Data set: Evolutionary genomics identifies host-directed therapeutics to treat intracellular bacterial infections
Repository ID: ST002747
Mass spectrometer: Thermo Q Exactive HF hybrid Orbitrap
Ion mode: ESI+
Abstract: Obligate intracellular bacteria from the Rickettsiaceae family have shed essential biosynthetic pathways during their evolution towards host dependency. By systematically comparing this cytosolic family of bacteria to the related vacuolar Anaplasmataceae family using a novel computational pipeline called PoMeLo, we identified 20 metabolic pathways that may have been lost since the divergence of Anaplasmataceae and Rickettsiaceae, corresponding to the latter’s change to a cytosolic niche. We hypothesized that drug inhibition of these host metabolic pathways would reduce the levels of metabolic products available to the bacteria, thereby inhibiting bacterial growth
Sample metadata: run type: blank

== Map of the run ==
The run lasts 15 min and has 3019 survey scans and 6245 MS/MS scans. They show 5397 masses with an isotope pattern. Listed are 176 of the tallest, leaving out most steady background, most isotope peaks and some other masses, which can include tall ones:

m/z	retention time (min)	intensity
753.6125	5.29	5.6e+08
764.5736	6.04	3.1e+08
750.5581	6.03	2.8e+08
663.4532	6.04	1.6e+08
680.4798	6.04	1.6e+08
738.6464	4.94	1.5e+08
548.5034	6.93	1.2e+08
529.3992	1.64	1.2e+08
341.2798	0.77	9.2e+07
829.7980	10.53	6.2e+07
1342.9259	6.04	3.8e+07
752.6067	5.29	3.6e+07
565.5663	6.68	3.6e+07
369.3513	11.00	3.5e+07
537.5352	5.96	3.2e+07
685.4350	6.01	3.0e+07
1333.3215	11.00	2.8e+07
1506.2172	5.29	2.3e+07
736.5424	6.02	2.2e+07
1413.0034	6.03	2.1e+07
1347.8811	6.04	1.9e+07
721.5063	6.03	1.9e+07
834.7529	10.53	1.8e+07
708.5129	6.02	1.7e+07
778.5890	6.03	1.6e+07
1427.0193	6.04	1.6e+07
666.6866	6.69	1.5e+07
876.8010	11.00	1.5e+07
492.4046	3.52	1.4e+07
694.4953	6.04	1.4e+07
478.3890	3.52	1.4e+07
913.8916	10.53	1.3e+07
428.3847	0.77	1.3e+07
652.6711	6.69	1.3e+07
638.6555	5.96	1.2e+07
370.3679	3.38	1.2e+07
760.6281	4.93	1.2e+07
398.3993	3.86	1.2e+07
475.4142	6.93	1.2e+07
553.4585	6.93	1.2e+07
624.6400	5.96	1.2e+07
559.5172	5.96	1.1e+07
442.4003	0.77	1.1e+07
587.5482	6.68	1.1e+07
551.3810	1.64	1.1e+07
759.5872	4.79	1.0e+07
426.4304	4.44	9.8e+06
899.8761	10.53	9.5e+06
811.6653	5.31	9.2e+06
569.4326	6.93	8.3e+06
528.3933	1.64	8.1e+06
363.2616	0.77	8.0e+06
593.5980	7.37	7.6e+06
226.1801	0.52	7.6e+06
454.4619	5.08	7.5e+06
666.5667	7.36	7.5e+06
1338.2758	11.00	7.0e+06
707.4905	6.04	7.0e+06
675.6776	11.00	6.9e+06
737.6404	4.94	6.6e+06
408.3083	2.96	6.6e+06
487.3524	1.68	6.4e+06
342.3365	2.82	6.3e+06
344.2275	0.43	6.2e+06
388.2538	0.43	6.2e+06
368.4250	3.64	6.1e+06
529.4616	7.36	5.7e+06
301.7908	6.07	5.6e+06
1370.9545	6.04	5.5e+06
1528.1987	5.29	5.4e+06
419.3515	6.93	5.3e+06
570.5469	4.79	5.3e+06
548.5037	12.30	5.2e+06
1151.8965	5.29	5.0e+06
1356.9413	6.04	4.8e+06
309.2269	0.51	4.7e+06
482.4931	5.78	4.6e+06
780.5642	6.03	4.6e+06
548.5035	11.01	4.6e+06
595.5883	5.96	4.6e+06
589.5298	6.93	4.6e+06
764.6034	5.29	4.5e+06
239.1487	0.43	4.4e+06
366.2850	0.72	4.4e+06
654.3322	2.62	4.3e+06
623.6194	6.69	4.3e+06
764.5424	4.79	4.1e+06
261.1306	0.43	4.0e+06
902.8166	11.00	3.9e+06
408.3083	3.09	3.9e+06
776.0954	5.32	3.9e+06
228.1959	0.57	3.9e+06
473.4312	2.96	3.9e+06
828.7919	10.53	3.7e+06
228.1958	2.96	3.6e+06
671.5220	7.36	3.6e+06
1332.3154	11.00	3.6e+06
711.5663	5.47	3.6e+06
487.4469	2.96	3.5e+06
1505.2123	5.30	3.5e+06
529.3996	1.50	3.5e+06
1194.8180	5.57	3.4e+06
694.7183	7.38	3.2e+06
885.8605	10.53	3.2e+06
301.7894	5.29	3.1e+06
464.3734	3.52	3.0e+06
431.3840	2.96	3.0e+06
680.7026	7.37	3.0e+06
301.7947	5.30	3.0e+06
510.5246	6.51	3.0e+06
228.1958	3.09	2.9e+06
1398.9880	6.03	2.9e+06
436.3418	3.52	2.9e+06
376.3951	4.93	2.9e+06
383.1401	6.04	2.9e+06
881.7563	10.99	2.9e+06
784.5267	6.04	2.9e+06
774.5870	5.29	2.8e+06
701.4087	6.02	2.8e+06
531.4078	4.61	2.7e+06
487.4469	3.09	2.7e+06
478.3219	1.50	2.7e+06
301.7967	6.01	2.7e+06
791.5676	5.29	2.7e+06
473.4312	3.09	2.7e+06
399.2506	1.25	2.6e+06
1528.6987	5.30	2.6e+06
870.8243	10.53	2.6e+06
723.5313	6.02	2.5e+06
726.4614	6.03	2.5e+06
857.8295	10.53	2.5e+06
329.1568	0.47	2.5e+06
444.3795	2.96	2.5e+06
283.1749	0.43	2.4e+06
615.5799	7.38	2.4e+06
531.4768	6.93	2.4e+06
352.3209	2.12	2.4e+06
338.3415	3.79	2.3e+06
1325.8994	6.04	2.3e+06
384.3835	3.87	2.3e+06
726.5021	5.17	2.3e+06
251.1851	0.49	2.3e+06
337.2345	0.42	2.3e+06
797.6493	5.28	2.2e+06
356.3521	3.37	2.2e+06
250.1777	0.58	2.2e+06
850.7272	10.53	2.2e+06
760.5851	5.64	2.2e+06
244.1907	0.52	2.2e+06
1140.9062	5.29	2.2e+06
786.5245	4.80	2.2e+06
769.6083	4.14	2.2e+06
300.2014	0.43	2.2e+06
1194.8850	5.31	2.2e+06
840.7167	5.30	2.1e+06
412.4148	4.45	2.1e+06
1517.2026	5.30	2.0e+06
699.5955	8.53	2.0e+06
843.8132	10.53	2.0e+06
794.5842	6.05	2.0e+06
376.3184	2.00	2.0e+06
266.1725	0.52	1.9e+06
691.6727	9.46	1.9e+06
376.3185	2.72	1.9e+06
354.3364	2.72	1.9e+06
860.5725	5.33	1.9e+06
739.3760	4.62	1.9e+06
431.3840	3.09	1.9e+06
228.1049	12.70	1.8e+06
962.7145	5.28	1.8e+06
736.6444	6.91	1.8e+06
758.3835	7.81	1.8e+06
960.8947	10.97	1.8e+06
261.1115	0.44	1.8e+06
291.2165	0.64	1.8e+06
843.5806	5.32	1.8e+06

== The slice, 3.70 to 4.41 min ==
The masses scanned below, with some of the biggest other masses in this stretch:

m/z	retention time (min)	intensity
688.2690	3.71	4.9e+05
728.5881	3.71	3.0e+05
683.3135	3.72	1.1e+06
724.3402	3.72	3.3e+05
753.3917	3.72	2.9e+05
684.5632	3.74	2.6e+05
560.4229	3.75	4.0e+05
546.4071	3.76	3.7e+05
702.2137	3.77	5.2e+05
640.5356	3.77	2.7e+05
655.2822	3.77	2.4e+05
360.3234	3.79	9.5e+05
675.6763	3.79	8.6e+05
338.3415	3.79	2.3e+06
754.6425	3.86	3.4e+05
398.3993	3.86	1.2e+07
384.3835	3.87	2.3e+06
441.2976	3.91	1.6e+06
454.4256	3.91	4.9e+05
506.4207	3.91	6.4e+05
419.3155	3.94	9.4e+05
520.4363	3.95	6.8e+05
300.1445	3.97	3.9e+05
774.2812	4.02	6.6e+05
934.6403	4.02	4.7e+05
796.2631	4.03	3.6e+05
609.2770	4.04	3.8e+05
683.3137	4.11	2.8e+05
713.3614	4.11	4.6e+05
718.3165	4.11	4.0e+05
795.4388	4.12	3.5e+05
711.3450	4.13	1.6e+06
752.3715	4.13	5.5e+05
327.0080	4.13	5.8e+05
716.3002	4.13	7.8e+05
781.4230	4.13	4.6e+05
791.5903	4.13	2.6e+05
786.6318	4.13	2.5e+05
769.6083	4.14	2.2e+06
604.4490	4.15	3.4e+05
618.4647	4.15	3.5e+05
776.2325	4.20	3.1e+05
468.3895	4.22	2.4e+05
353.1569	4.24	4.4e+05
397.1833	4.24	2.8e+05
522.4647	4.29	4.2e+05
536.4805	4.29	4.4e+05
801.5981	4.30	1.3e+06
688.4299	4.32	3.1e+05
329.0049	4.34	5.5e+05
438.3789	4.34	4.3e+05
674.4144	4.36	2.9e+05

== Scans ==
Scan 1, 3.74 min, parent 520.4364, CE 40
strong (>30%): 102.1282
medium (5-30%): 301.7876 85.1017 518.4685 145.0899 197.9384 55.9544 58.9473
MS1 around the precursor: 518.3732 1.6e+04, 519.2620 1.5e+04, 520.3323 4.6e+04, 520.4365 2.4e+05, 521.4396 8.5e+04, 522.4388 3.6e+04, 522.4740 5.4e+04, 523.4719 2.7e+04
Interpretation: Tentative formulas, best first: C32H58NO4+, score 0.60. If C32H58NO4+: assigned product ions: 102.1282 C6H16N+, 85.1017 C6H13+.

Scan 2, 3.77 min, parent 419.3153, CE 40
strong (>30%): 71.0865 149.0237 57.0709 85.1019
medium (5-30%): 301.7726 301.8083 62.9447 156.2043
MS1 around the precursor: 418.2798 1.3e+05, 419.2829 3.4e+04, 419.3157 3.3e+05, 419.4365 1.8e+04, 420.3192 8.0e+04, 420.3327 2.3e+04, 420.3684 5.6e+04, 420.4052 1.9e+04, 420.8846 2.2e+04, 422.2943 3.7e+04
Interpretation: By mass alone: 85.1019 C6H13+, 71.0865 C5H11+.

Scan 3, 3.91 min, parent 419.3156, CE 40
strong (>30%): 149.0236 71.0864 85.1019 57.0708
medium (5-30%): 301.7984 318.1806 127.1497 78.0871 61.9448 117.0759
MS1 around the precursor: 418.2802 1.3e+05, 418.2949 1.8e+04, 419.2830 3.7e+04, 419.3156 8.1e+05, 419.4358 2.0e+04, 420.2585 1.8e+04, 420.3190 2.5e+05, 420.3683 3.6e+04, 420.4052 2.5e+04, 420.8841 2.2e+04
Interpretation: By mass alone: 85.1019 C6H13+, 71.0864 C5H11+, 57.0708 C4H9+.

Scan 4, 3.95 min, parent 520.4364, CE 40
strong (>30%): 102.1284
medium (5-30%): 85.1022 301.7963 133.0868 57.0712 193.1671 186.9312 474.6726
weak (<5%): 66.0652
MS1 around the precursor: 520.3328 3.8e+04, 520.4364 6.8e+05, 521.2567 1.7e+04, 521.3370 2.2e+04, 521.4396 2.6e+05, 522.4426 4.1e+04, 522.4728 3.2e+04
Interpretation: Tentative formulas, best first: C32H58NO4+, score 0.81. If C32H58NO4+: fragment formulas: 102.1284 C6H16N+, 85.1022 C6H13+, 57.0712 C4H9+.

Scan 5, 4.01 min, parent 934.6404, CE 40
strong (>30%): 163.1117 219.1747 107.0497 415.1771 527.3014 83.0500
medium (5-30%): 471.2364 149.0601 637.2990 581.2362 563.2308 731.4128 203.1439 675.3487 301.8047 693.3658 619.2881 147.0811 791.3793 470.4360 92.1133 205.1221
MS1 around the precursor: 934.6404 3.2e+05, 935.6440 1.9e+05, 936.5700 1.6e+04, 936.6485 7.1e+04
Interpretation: [M+NH4]+ of C56H84O10, probably CC(C)(C)c1cc(CCC(=O)OCC(CO)(COC(=O)CCc2cc(C(C)(C)C)c(O)c(C(C)(C)C)c2)COC(=O)CCc2cc(C(C)(C)C)c(O)c(C(C)(C)C)c2)cc(C(C)(C)C)c1O. (p = 0.75). Class: Benzene and substituted derivatives.
Structure candidates for C56H84O10 [M+NH4]+, most likely first:
- CC(C)(C)c1cc(CCC(=O)OCC(CO)(COC(=O)CCc2cc(C(C)(C)C)c(O)c(C(C)(C)C)c2)COC(=O)CCc2cc(C(C)(C)C)c(O)c(C(C)(C)C)c2)cc(C(C)(C)C)c1O, p=0.75
- not listed, p=0.25
Peaks:
- m/z 83.0500 C5H7O+
- m/z 107.0497 C7H7O+ hydroxybenzyl
- m/z 147.0811 C10H11O+
- m/z 149.0601 C9H9O2+
- m/z 163.1117 C11H15O+
- m/z 203.1439 C14H19O+
- m/z 219.1747 C15H23O+ (piece *Cc1cc(C(C)(C)C)c(O)c(C(C)(C)C)c1)
- m/z 415.1771 C23H27O7+
- m/z 471.2364 C34H31O2+
- m/z 527.3014 C31H43O7+
- m/z 693.3658 C40H53O10+

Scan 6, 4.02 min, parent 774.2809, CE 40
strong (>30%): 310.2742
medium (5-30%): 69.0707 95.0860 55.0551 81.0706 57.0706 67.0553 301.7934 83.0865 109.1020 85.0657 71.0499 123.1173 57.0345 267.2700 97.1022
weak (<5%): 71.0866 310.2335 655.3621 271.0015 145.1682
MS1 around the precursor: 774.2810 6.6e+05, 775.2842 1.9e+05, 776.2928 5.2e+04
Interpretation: By mass alone: 123.1173 C9H15+, 109.1020 C8H13+, 97.1022 C7H13+, 95.0860 C7H11+, 85.0657 C5H9O+, 83.0865 C6H11+, 81.0706 C6H9+, 71.0499 C4H7O+, 69.0707 C5H9+, 57.0706 C4H9+, 55.0551 C4H7+.

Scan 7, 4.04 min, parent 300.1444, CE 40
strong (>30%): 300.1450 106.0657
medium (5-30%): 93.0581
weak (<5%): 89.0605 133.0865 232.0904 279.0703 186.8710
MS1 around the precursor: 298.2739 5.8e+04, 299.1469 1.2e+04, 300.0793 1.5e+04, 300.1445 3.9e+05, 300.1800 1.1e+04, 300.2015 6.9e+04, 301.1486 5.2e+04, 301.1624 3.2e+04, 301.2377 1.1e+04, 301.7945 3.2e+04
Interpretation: Tentative formulas, best first: C14H22NO6+, score 0.77. If C14H22NO6+: fragments: 133.0865 C6H13O3+, 106.0657 C7H8N+, 89.0605 C4H9O2+.

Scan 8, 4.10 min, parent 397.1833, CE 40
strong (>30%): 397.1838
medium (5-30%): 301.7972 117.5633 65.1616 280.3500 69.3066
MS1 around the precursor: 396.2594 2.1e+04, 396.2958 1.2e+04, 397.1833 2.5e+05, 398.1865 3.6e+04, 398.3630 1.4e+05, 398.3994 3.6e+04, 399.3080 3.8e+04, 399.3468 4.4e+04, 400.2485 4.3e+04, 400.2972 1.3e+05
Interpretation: The ion is C18H30NaO8+. This ion alone may not settle the call.

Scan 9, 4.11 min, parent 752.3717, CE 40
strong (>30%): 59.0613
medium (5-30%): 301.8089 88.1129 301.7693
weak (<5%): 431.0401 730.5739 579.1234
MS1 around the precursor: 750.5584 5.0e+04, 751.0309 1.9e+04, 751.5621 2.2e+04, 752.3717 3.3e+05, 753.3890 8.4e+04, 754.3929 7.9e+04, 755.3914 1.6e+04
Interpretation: By mass alone: 88.1129 C5H14N+, 59.0613 C2H7N2+.

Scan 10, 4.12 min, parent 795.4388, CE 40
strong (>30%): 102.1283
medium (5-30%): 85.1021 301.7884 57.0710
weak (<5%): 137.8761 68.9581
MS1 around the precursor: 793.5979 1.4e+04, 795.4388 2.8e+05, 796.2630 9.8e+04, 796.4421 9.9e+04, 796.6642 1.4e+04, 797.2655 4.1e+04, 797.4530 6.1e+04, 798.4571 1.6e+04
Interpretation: By mass alone: 102.1283 C6H16N+, 85.1021 C6H13+.

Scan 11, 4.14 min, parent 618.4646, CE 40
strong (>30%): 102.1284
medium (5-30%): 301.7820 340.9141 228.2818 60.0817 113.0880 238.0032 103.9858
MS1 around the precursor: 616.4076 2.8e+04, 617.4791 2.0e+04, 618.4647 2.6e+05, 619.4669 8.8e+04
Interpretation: By mass alone: 102.1284 C6H16N+, 60.0817 C3H10N+.

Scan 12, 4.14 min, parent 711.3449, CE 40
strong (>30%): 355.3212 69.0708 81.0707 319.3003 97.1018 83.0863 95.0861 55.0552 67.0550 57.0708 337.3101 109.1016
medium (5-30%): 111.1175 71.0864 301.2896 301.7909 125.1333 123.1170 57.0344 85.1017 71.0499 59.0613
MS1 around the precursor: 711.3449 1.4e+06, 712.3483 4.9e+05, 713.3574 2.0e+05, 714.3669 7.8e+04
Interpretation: By mass alone: 125.1333 C9H17+, 123.1170 C9H15+, 111.1175 C8H15+, 109.1016 C8H13+, 97.1018 C7H13+, 95.0861 C7H11+, 85.1017 C6H13+, 83.0863 C6H11+, 81.0707 C6H9+, 71.0864 C5H11+, 71.0499 C4H7O+, 69.0708 C5H9+, 67.0550 C5H7+, 59.0613 C2H7N2+, 57.0708 C4H9+, 57.0344 C3H5O+.

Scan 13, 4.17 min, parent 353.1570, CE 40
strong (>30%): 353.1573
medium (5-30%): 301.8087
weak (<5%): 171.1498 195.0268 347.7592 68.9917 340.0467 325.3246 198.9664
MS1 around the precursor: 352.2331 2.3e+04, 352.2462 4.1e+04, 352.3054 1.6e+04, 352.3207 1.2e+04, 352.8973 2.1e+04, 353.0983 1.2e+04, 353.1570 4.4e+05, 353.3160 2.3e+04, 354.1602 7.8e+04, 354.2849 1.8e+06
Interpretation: The ion is C16H26NaO7+. This ion alone may not settle the call.

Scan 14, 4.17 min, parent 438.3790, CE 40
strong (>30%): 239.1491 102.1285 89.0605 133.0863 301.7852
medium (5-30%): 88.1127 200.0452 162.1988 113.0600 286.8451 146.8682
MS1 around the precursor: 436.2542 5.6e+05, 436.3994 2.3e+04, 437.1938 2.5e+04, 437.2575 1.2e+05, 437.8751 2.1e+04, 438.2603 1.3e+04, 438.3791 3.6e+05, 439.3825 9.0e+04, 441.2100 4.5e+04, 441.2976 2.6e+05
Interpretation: The ion is C23H52NO6+. (p = 0.96). Class: Organooxygen compounds.
Peaks:
- m/z 113.0600 C6H9O2+

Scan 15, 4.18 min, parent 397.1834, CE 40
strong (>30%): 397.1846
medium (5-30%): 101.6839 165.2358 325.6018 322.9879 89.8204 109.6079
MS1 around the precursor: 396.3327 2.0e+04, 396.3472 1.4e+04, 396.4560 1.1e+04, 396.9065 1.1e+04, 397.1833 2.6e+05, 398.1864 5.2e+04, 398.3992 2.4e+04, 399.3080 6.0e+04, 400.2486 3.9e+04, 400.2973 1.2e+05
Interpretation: The ion is C18H30NaO8+. This ion alone may not settle the call.

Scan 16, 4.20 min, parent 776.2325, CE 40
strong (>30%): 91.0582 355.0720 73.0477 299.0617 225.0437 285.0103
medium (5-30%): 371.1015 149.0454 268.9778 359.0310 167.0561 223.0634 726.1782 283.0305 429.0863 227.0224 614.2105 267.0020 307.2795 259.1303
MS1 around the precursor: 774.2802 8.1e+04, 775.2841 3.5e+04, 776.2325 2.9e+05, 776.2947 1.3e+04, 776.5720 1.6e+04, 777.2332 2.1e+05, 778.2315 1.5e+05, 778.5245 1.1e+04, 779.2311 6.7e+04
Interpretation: Reads as siloxane background ion. (p = 0.95)

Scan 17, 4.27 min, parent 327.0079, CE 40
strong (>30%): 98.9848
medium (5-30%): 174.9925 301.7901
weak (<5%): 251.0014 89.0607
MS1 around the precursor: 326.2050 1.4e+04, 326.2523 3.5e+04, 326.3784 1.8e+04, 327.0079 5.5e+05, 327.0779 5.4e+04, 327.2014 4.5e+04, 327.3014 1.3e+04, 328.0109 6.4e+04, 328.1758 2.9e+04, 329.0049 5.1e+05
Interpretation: Ion formula probably C9H19Cl3O4P+. (p = 0.88) Class: Organic phosphoric acids and derivatives.

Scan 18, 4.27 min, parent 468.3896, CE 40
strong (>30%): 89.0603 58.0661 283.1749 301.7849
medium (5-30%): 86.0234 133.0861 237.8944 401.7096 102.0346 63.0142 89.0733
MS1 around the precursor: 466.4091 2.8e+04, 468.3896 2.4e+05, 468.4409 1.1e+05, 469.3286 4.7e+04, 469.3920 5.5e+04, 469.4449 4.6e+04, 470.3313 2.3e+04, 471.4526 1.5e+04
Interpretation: Ion formula probably C24H54NO7+. (p = 0.63)

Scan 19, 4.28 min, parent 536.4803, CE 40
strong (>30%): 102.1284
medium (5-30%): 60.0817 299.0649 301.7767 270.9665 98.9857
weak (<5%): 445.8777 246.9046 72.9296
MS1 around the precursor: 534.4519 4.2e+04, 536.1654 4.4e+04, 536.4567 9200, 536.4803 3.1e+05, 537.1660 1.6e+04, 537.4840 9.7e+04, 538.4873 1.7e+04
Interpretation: Tentative formulas, best first: C37H62NO+, score 0.24; C30H67NO4P+, score 0.11. By mass alone: 102.1284 C6H16N+, 60.0817 C3H10N+.

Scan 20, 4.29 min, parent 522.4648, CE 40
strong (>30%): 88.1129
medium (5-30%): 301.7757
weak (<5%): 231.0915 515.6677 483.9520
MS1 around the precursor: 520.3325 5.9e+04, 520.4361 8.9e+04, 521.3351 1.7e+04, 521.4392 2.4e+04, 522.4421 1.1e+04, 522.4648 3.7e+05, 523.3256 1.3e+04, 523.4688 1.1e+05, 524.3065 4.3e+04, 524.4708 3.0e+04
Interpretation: Tentative formulas, best first: C36H60NO+, score 0.12. By mass alone: 88.1129 C5H14N+.

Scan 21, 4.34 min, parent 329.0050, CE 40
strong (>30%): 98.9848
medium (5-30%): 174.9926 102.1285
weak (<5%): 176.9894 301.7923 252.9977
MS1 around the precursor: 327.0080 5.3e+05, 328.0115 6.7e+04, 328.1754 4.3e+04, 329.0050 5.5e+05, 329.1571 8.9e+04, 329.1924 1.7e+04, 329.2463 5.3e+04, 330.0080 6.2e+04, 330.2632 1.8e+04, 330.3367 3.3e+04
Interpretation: Ion formula probably C9H19Cl3O4P+. What was isolated is the M+2 isotope of that ion.

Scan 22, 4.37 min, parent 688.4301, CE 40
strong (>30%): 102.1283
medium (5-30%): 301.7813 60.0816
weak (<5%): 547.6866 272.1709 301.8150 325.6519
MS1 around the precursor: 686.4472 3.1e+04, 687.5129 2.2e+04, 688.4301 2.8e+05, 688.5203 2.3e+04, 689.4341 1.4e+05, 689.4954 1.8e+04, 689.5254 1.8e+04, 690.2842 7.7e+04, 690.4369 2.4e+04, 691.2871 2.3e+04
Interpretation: Tentative formulas, best first: C32H68NO10P2+, score 0.11. By mass alone: 102.1283 C6H16N+, 60.0816 C3H10N+.

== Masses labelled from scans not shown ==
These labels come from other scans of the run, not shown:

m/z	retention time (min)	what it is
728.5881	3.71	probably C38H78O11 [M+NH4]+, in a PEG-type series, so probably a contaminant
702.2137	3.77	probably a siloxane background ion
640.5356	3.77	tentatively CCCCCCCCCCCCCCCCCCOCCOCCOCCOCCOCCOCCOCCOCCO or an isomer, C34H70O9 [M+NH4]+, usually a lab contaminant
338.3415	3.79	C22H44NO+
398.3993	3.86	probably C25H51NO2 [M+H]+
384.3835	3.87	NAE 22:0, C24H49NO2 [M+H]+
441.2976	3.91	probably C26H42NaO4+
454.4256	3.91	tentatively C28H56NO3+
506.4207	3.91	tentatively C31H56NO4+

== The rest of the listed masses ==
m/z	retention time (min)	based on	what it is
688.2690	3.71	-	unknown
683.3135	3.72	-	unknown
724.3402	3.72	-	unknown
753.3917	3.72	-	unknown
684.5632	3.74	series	probably an ethoxylated polymer, in a series with steps of C2H4O
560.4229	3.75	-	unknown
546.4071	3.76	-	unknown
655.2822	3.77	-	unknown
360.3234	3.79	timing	probably [M+Na]+ of the molecule that gives 338.3415 (C22H43NO)
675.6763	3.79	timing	probably [2M+H]+ of the molecule that gives 338.3415 (C22H43NO)
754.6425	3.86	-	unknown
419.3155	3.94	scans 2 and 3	unknown
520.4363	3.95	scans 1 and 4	unknown
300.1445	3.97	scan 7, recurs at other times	unknown (perhaps background, or a peak's tail)
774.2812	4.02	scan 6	unknown
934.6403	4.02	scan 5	likely CC(C)(C)c1cc(CCC(=O)OCC(CO)(COC(=O)CCc2cc(C(C)(C)C)c(O)c(C(C)(C)C)c2)COC(=O)CCc2cc(C(C)(C)C)c(O)c(C(C)(C)C)c2)cc(C(C)(C)C)c1O, C56H84O10 [M+NH4]+, usually a lab contaminant
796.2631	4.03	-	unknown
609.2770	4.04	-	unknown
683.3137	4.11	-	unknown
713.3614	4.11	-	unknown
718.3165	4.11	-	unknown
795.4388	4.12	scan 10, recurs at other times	unknown (perhaps background, or a peak's tail)
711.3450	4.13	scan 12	unknown
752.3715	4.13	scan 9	unknown
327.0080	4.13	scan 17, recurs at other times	tentatively C9H19Cl3O4P+ (perhaps background, or a peak's tail)
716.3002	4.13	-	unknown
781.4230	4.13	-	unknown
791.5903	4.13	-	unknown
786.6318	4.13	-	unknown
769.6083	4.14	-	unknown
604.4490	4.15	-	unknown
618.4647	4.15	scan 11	unknown
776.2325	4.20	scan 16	probably a siloxane background ion
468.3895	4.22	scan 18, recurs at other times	tentatively C24H54NO7+ (perhaps background, or a peak's tail)
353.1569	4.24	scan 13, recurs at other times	probably C16H26NaO7+ (perhaps background, or a peak's tail)
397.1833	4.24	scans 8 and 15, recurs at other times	probably C18H30NaO8+ (perhaps background, or a peak's tail)
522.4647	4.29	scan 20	unknown
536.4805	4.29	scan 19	unknown
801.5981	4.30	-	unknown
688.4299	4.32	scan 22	unknown
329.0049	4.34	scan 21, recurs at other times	perhaps an isotope peak of C9H19Cl3O4P+ (perhaps background, or a peak's tail)
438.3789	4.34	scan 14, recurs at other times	C23H52NO6+ (perhaps background, or a peak's tail)
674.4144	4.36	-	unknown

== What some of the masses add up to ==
- At 3.79 min, 3 masses probably come from one molecule, C22H43NO: 338.3415 [M+H]+, 360.3234 [M+Na]+ and 675.6763 [2M+H]+.